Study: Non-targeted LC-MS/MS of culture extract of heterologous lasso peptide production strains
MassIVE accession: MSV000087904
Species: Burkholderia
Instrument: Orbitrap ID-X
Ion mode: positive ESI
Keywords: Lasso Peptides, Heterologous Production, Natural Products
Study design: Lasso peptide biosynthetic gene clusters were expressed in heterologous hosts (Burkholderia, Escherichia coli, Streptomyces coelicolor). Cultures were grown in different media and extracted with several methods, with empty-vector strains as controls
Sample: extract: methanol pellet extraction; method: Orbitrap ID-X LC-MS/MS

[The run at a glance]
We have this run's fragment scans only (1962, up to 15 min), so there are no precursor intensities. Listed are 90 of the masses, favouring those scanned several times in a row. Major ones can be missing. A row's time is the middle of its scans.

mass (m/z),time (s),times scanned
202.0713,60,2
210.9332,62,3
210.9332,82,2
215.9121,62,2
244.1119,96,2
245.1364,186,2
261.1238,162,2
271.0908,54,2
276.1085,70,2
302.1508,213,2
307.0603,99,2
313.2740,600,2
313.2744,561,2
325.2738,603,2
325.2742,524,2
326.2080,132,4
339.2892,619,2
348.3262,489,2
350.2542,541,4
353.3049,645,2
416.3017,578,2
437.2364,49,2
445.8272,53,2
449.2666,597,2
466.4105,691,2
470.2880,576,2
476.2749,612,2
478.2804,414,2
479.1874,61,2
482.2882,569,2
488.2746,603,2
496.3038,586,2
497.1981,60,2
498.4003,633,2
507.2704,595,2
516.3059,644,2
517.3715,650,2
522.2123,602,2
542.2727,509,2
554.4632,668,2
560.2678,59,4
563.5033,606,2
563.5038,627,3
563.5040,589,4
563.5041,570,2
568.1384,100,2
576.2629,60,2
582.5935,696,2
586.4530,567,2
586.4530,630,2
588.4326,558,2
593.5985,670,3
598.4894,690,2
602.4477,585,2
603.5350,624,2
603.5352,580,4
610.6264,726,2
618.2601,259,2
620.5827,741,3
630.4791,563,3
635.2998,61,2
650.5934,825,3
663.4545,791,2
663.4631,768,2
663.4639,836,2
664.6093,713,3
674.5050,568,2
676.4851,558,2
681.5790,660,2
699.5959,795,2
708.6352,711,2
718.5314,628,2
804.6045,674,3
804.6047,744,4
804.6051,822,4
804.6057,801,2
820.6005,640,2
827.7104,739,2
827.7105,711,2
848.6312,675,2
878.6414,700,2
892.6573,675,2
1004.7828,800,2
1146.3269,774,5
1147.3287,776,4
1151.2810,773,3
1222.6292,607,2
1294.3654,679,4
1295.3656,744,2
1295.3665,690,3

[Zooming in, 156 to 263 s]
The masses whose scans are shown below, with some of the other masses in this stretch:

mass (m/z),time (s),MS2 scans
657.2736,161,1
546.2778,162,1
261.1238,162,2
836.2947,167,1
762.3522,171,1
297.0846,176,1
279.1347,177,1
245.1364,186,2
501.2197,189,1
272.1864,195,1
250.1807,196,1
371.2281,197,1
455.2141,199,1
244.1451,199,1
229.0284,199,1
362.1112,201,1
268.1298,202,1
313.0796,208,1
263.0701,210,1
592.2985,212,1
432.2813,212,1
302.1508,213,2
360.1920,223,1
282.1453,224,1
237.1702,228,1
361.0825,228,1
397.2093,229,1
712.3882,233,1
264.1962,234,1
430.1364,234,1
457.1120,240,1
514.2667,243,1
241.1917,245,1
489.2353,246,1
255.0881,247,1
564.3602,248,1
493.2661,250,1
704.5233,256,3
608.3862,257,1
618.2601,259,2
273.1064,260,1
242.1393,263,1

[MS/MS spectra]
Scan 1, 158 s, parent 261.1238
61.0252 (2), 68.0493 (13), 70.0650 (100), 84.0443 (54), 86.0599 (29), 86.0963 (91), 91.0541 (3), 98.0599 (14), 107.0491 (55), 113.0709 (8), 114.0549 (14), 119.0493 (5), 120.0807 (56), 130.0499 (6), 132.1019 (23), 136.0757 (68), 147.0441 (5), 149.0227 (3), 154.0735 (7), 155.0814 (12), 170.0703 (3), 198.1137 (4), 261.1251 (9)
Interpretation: Ion C14H17N2O3+, likely [M+H]+ of C14H16N2O3; structure open. Confidence 0.86. Class: Carboxylic acids and derivatives.
Structure candidates for C14H16N2O3 [M+H]+, most likely first:
  cyclo(Phe-4-Hyp), O=C1C(Cc2ccccc2)N=C(O)C2CC(O)CN12 0.28
  cyclo(tyrosyl-prolyl), O=C1NC(Cc2ccc(O)cc2)C(=O)N2CCCC12 0.25
  cyclo(-L-Phe-D-6-Hyp), O=C1C(Cc2ccccc2)N=C(O)C2(O)CCCN12 0.12
  other 0.35
Peak assignments:
  68.0493: C4H6N+ (loss of C10H11NO3)
  70.0650: C4H8N+ (loss of C10H9NO3)
  84.0443: C4H6NO+ (loss of C10H11NO2)
  86.0599: C4H8NO+ (loss of C10H9NO2)
  86.0963: C5H12N+ (loss of C9H5NO3)
  98.0599: C5H8NO+ (loss of C9H9NO2)
  107.0491: C7H7O+ (loss of C7H10N2O2)
  113.0709: C5H9N2O+ (loss of C9H8O2)
  114.0549: C5H8NO2+ (loss of C9H9NO)
  119.0493: C8H7O+ (loss of C6H10N2O2)
  120.0807: C8H10N+ (loss of C6H7NO3)
  130.0499: C5H8NO3+ (loss of C9H9N)
  136.0757: C8H10NO+ (loss of C6H7NO2)
  147.0441: C9H7O2+ (loss of C5H10N2O)
  155.0814: C7H11N2O2+ (loss of C7H6O)
  261.1251: precursor

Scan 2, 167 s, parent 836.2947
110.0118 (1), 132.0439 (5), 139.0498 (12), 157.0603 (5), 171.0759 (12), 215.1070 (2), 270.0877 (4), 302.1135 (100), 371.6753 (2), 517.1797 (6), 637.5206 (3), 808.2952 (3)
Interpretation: Fragments with one fitting formula: 171.0759 C7H11N2O3+, 157.0603 C6H9N2O3+, 139.0498 C6H7N2O2+.

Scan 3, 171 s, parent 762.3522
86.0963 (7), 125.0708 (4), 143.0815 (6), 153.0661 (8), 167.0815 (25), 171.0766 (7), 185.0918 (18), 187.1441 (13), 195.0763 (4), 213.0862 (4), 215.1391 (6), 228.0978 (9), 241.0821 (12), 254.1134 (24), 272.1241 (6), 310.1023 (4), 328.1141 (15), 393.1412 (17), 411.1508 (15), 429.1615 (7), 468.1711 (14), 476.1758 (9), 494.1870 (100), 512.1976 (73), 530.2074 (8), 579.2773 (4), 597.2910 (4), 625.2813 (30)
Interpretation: Fragments with one fitting formula: 171.0766 C7H11N2O3+, 167.0815 C8H11N2O2+, 153.0661 C7H9N2O2+, 143.0815 C6H11N2O2+, 86.0963 C5H12N+.

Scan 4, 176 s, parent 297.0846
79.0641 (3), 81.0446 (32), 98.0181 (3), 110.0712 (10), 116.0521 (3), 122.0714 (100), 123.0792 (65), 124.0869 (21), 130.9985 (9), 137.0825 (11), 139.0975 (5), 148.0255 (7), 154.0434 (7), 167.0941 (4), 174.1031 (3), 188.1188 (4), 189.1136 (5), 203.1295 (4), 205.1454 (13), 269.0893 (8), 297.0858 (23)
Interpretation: Best ion formula, uncertain: C12H17N4OS2+. Confidence 0.63.
Peak assignments:
  81.0446: C4H5N2+
  110.0712: C5H8N3+ (loss of C7H9NOS2)
  122.0714: C6H8N3+ (loss of C6H9NOS2)
  123.0792: C6H9N3+•
  124.0869: C6H10N3+ (loss of C6H7NOS2)
  130.9985: C5H7S2+ (loss of C7H10N4O)
  137.0825: C6H9N4+ (loss of C6H8OS2)
  139.0975: C6H11N4+ (loss of C6H6OS2)
  148.0255: C5H10NS2+ (loss of C7H7N3O)
  154.0434: C6H8N3S+ (loss of C6H9NOS)
  189.1136: C10H13N4+ (loss of C2H4OS2)
  203.1295: C11H15N4+ (loss of CH2OS2)
  205.1454: C11H17N4+ (loss of COS2)
  269.0893: C11H17N4S2+ (loss of CO)
  297.0858: precursor

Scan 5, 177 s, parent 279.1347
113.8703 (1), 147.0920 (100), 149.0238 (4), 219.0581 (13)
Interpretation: Likely alpha-ribazole, Cc1cc2ncn(C3OC(CO)C(O)C3O)c2cc1C (C14H18N2O4, [M+H]+). Confidence 0.79. Class: Nucleoside and nucleotide analogues.
Structure candidates for C14H18N2O4 [M+H]+, most likely first:
  alpha-ribazole, Cc1cc2ncn(C3OC(CO)C(O)C3O)c2cc1C 0.79
  other 0.21
Peak assignments:
  147.0920: C9H11N2+ (loss of C5H8O4)

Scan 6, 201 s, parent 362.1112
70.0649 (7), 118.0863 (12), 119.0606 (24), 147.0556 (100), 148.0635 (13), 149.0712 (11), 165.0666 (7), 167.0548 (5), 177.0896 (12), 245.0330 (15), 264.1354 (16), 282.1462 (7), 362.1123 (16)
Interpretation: Fragments with one fitting formula: 119.0606 C7H7N2+, 118.0863 C5H12NO2+, 70.0649 C4H8N+. Tentative formulas, best first: C13H21N3O7P+ 0.23.

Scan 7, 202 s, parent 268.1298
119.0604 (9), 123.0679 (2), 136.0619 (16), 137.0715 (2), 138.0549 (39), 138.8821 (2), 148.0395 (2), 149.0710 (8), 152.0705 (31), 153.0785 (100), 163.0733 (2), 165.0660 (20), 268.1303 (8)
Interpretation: Ion C12H18N3O4+, likely [M+H]+ of C12H17N3O4; structure open. Confidence 0.73.
Peak assignments:
  119.0604: C7H7N2+ (loss of C5H11NO4)
  138.0549: C7H8NO2+ (loss of C5H10N2O2)
  149.0710: C8H9N2O+ (loss of C4H9NO3)
  152.0705: C8H10NO2+ (loss of C4H8N2O2)
  153.0785: C8H11NO2+•
  165.0660: C8H9N2O2+ (loss of C4H9NO2)
  268.1303: precursor

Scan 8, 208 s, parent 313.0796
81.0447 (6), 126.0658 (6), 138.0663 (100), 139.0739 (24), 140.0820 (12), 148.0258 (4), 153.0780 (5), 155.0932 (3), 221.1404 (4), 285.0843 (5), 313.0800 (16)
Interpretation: Fragments with one fitting formula: 140.0820 C6H10N3O+, 138.0663 C6H8N3O+, 126.0658 C5H8N3O+, 81.0447 C4H5N2+. Tentative formulas, best first: C12H17N4O2S2+ 0.38.

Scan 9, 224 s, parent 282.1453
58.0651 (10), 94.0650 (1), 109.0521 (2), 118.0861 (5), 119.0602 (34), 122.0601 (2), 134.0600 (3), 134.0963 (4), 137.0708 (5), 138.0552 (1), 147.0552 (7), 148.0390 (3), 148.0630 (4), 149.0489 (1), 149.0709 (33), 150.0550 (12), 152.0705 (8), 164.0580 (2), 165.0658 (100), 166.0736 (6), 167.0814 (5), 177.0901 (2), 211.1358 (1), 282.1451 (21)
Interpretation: Best ion formula, uncertain: C13H20N3O4+. Confidence 0.64.
Peak assignments:
  58.0651: C3H8N+
  118.0861: C5H12NO2+ (loss of C8H8N2O2)
  119.0602: C7H7N2+ (loss of C6H13NO4)
  134.0963: C9H12N+ (loss of C4H8N2O4)
  137.0708: C7H9N2O+ (loss of C6H11NO3)
  147.0552: C8H7N2O+ (loss of C5H13NO3)
  149.0709: C8H9N2O+ (loss of C5H11NO3)
  150.0550: C8H8NO2+ (loss of C5H12N2O2)
  152.0705: C8H10NO2+ (loss of C5H10N2O2)
  165.0658: C8H9N2O2+ (loss of C5H11NO2)
  167.0814: C8H11N2O2+ (loss of C5H9NO2)
  282.1451: precursor

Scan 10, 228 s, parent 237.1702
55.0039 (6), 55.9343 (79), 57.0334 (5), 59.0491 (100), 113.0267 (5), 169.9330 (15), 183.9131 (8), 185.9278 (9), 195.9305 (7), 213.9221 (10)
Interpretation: Fragments with one fitting formula: 59.0491 C3H7O+.

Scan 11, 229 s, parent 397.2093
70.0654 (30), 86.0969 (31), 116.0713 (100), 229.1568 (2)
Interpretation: Ion C18H29N4O6+, likely [M+H]+ of C18H28N4O6; structure open. Confidence 0.87. Class: Polypeptides.
Structure candidates for C18H28N4O6 [M+H]+, most likely first:
  CC(C)CC(NC(=O)CNC(=O)C1CCC(=O)N1)C(=O)N1CCCC1C(=O)O (in silico) 0.14
  CCC(C)C(NC(=O)CNC(=O)C1CCC(=O)N1)C(=O)N1CCCC1C(=O)O (in silico) 0.06
  other 0.80
Peak assignments:
  70.0654: C4H8N+
  86.0969: C5H12N+
  116.0713: C5H10NO2+

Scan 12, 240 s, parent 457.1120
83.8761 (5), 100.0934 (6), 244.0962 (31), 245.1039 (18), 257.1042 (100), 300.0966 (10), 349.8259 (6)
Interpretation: The ion is C17H22N4O9P+. Confidence 0.97. Class: Pteridines and derivatives.
Peak assignments:
  244.0962: C14H14NO3+
  257.1042: C11H18N2O3P+

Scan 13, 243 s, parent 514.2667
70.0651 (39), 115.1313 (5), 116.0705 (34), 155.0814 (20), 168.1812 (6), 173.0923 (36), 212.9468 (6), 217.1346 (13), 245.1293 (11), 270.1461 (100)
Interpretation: The ion is C26H36N5O6+. Confidence 1.00. Class: Polypeptides.
Peak assignments:
  70.0651: C4H8N+
  116.0705: C5H10NO2+
  155.0814: C7H11N2O2+
  173.0923: C7H13N2O3+
  245.1293: C14H17N2O2+
  270.1461: C14H22O5+•

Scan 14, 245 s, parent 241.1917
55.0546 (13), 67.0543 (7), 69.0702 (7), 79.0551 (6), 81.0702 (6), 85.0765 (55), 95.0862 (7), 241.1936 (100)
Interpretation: Tentative formulas, best first: C13H25N2O2+ 0.74. If C13H25N2O2+: fragments: 95.0862 C7H11+, 85.0765 C4H9N2+, 81.0702 C6H9+, 79.0551 C6H7+, 69.0702 C5H9+, 67.0543 C5H7+, 55.0546 C4H7+.

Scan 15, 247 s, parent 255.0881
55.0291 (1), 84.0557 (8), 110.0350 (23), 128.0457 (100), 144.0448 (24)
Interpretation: The ion is C13H11N4O2+. Confidence 0.99. Class: Indoles and derivatives.
Peak assignments:
  84.0557: C3H6N3+ (loss of C10H5NO2)
  110.0350: C4H4N3O+ (loss of C9H7NO)
  128.0457: C4H6N3O2+ (loss of C9H5N)
  144.0448: C9H6NO+ (loss of C4H5N3O)

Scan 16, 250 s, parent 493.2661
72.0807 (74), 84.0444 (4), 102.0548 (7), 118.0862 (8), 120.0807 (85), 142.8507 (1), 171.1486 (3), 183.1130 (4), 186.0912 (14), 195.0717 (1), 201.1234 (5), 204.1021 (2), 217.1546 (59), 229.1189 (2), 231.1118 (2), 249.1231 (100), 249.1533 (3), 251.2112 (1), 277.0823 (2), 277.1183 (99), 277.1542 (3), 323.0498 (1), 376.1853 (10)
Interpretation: Ion C24H37N4O7+, likely [M+H]+ of C24H36N4O7; structure open. Confidence 1.00. Class: Polypeptides.
Structure candidates for C24H36N4O7 [M+H]+, most likely first:
  CC(C)C(NC(=O)C(NC(=O)C(CCC(=O)O)NC(=O)C(N)Cc1ccccc1)C(C)C)C(=O)O (in silico) 0.13
  other 0.87
Peak assignments:
  72.0807: C4H10N+
  102.0548: C4H8NO2+
  118.0862: C5H12NO2+
  120.0807: C8H10N+
  186.0912: C12H12NO+
  201.1234: C9H17N2O3+
  217.1546: C10H21N2O3+
  249.1231: C13H17N2O3+
  277.1183: C14H17N2O4+
  376.1853: C19H26N3O5+ (loss of C5H11NO2)

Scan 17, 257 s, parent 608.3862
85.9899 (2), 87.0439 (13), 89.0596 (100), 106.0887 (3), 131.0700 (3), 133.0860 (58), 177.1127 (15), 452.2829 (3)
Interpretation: Best structure, with high confidence: HO-PEG13-OH, OCCOCCOCCOCCOCCOCCOCCOCCOCCOCCOCCOCCOCCO (C26H54O14, [M+NH4]+). Confidence 0.97. Class: Organooxygen compounds.
Structure candidates for C26H54O14 [M+NH4]+, most likely first:
  HO-PEG13-OH, OCCOCCOCCOCCOCCOCCOCCOCCOCCOCCOCCOCCOCCO 0.97
  other 0.03
Peak assignments:
  87.0439: C4H7O2+
  89.0596: C4H9O2+
  177.1127: C8H17O4+

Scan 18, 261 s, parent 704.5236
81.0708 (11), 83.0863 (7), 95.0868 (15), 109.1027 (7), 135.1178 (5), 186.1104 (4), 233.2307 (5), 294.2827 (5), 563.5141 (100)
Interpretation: The ion is C38H75NO8P+. Confidence 0.91. Class: Glycerophospholipids.
Peak assignments:
  81.0708: C6H9+
  83.0863: C6H11+
  563.5141: C33H72O4P+ (loss of C5H3NO4)

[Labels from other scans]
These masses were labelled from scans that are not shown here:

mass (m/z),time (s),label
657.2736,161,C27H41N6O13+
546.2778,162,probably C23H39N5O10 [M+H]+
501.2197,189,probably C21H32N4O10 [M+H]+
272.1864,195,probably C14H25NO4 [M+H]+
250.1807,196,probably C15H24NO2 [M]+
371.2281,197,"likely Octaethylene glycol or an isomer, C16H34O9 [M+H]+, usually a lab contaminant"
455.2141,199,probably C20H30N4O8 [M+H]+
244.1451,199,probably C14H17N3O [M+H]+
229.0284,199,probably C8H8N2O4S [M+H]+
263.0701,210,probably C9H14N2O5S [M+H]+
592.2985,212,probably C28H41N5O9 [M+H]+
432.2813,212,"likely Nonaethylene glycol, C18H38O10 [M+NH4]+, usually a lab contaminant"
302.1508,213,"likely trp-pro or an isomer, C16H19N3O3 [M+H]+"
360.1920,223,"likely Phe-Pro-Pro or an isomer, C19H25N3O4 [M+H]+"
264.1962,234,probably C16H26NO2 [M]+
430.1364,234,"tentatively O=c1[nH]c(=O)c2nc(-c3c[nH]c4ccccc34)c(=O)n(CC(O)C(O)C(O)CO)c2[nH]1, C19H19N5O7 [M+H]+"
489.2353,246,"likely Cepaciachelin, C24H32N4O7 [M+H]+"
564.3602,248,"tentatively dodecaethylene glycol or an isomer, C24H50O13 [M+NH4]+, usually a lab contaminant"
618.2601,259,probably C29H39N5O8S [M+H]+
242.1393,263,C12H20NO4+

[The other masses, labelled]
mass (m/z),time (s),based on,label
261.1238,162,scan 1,probably C14H16N2O3 [M+H]+
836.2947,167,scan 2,not assigned
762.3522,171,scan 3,not assigned
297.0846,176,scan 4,tentatively C12H17N4OS2+
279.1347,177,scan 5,"likely alpha-ribazole, C14H18N2O4 [M+H]+"
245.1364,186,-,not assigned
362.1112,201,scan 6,not assigned
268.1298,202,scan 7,probably C12H17N3O4 [M+H]+
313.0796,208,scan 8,not assigned
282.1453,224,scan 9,tentatively C13H20N3O4+
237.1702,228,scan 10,not assigned
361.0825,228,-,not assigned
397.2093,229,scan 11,probably C18H28N4O6 [M+H]+
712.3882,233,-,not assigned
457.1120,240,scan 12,C17H22N4O9P+
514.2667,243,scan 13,C26H36N5O6+
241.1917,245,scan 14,not assigned
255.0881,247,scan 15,C13H11N4O2+
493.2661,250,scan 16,probably C24H36N4O7 [M+H]+
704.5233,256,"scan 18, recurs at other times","C38H75NO8P+ (perhaps background, or a peak's tail)"
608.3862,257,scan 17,"HO-PEG13-OH, C26H54O14 [M+NH4]+, usually a lab contaminant"
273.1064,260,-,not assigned